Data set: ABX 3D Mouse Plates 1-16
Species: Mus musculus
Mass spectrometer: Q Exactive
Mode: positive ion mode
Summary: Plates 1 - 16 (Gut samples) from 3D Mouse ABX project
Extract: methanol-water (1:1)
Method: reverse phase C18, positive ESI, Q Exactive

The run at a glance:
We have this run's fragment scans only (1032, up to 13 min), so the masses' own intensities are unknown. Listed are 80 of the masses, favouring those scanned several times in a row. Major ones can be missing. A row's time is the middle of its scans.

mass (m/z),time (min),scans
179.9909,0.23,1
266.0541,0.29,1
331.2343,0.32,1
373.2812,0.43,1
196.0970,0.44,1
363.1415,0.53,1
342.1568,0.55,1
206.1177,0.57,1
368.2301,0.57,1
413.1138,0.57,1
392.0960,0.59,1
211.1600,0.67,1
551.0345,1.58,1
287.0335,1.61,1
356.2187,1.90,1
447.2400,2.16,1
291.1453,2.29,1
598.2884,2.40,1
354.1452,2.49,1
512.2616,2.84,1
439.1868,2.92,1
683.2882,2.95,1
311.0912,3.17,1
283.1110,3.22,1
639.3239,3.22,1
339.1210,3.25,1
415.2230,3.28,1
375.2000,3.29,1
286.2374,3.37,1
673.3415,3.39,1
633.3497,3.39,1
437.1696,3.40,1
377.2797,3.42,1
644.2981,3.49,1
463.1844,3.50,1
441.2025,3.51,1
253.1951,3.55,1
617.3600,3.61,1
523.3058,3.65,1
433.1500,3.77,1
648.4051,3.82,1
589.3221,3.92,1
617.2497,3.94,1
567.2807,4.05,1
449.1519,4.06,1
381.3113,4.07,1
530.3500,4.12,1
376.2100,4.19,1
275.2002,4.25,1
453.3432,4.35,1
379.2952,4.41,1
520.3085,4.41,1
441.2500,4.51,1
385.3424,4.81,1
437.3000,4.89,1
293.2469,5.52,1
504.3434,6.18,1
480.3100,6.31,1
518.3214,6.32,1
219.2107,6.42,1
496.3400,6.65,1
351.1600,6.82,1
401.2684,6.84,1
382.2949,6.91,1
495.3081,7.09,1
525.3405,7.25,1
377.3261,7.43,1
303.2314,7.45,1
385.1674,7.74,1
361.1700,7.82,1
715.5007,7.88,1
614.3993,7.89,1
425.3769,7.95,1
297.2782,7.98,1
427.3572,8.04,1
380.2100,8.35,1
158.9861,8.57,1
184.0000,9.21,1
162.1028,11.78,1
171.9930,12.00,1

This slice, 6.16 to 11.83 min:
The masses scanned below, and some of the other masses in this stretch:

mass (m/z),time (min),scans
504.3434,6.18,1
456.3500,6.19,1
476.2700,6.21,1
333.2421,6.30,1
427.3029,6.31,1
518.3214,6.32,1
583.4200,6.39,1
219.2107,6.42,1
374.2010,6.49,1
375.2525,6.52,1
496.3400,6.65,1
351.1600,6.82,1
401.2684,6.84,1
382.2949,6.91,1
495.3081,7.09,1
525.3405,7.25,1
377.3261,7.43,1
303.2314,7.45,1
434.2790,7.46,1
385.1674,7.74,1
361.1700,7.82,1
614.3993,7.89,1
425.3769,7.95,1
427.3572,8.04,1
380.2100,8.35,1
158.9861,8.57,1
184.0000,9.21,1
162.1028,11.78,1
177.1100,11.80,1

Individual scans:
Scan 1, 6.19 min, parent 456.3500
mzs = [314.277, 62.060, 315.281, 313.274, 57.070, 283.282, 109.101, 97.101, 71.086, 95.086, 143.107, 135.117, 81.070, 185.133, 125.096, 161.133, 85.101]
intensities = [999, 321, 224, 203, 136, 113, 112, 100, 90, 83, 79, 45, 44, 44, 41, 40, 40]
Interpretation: Small ions: 109.101 C8H13+, 97.101 C7H13+, 95.086 C7H11+, 71.086 C5H11+, 62.060 C2H8NO+, 57.070 C4H9+.

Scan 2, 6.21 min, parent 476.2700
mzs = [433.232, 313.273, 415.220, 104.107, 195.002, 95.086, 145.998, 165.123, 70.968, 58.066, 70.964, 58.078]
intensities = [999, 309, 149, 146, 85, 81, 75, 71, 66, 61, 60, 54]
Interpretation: Small ions: 165.123 C6H17N2O3+, 104.107 C5H14NO+, 95.086 C7H11+, 58.066 C3H8N+.

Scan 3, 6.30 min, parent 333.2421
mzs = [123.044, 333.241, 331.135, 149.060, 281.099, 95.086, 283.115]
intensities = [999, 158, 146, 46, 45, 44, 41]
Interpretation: Ion formula C21H33O3+; adduct and structure open.
Fragment ions: 95.086: C7H11+; 123.044: C7H7O2+; 149.060: C9H9O2+ (C12H24O lost); 333.241: C21H33O3+ precursor

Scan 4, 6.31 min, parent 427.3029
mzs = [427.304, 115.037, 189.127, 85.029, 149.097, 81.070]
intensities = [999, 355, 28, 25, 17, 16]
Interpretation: Ion C22H44NaO6+, likely [M+Na]+ of C22H44O6; structure open.
Fragment ions: 81.070: C6H9+; 85.029: C4H5O2+; 115.037: C3H8NaO3+; 149.097: C10H13O+; 189.127: C13H17O+; 427.304: C22H44NaO6+ precursor

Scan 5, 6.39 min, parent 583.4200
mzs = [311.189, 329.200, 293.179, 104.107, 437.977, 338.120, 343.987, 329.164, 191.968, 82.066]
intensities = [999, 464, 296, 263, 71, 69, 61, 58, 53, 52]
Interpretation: Small ions: 104.107 C5H14NO+, 82.066 C5H8N+.

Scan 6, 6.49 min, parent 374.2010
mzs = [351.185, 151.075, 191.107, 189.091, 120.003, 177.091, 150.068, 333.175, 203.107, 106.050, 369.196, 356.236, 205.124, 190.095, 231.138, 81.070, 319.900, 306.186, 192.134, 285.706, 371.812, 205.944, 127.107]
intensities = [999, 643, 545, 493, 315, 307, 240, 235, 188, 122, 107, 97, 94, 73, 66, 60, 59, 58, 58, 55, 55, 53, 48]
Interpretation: Small ions: 106.050 C3H8NO3+, 81.070 C6H9+.

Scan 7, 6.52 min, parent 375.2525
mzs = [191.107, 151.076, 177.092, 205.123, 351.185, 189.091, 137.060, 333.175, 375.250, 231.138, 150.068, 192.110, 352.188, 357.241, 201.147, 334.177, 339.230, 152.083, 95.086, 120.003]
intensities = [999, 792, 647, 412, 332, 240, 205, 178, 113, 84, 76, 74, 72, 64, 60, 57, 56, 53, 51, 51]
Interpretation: Ion formula C23H35O4+; adduct and structure open.
Fragment ions: 95.086: C7H11+; 137.060: C8H9O2+; 151.076: C9H11O2+; 177.092: C11H13O2+ (C12H22O2 lost); 189.091: C12H13O2+ (C11H22O2 lost); 191.107: C12H15O2+ (C11H20O2 lost); 205.123: C13H17O2+ (C10H18O2 lost); 231.138: C15H19O2+ (C8H16O2 lost); 357.241: C23H33O3+ (H2O lost); 375.250: C23H35O4+ precursor

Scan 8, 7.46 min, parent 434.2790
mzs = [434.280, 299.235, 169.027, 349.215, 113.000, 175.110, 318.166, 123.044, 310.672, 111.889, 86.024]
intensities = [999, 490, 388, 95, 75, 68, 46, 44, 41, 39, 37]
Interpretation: Small ions: 123.044 C7H7O2+, 86.024 C3H4NO2+.

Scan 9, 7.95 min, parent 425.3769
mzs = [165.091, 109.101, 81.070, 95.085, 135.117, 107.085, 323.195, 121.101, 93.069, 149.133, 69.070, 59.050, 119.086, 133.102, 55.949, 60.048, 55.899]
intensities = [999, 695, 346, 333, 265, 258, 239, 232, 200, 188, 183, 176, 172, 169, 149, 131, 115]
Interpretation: Ion formula C30H49O+; adduct and structure open.
Fragment ions: 59.050: C3H7O+; 69.070: C5H9+; 81.070: C6H9+; 93.069: C7H9+; 95.085: C7H11+; 107.085: C8H11+; 109.101: C8H13+; 119.086: C9H11+; 121.101: C9H13+; 133.102: C10H13+; 135.117: C10H15+; 149.133: C11H17+

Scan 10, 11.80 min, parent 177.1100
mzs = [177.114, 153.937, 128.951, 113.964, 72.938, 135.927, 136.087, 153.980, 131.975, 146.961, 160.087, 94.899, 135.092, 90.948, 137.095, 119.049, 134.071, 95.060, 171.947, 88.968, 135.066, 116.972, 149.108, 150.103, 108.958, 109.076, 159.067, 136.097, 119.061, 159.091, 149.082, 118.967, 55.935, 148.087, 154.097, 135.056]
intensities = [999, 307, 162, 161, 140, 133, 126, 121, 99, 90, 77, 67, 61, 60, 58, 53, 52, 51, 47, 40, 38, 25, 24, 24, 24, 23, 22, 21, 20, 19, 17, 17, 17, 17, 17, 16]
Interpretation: Small ions: 109.076 C6H9N2+, 95.060 C5H7N2+.

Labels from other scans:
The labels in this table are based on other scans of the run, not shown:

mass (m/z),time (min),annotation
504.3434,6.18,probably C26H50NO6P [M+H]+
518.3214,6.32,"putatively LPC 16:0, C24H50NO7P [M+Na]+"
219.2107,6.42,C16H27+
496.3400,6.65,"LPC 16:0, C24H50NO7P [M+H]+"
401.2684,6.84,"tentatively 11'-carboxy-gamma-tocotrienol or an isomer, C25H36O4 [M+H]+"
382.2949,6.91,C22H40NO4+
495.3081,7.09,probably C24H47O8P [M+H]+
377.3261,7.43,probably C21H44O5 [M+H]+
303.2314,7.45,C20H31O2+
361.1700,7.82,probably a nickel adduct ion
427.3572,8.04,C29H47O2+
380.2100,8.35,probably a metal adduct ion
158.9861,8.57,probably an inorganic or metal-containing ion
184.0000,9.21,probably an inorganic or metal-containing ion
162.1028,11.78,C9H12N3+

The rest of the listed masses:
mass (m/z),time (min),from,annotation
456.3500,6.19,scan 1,unknown
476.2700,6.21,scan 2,unknown
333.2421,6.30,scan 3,C21H33O3+
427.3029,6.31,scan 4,probably C22H44O6 [M+Na]+
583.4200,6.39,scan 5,unknown
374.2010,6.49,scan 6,unknown
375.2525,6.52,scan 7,C23H35O4+
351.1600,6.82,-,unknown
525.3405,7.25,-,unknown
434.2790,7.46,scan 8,unknown
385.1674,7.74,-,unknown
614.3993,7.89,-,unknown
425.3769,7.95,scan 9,C30H49O+
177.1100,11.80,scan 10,unknown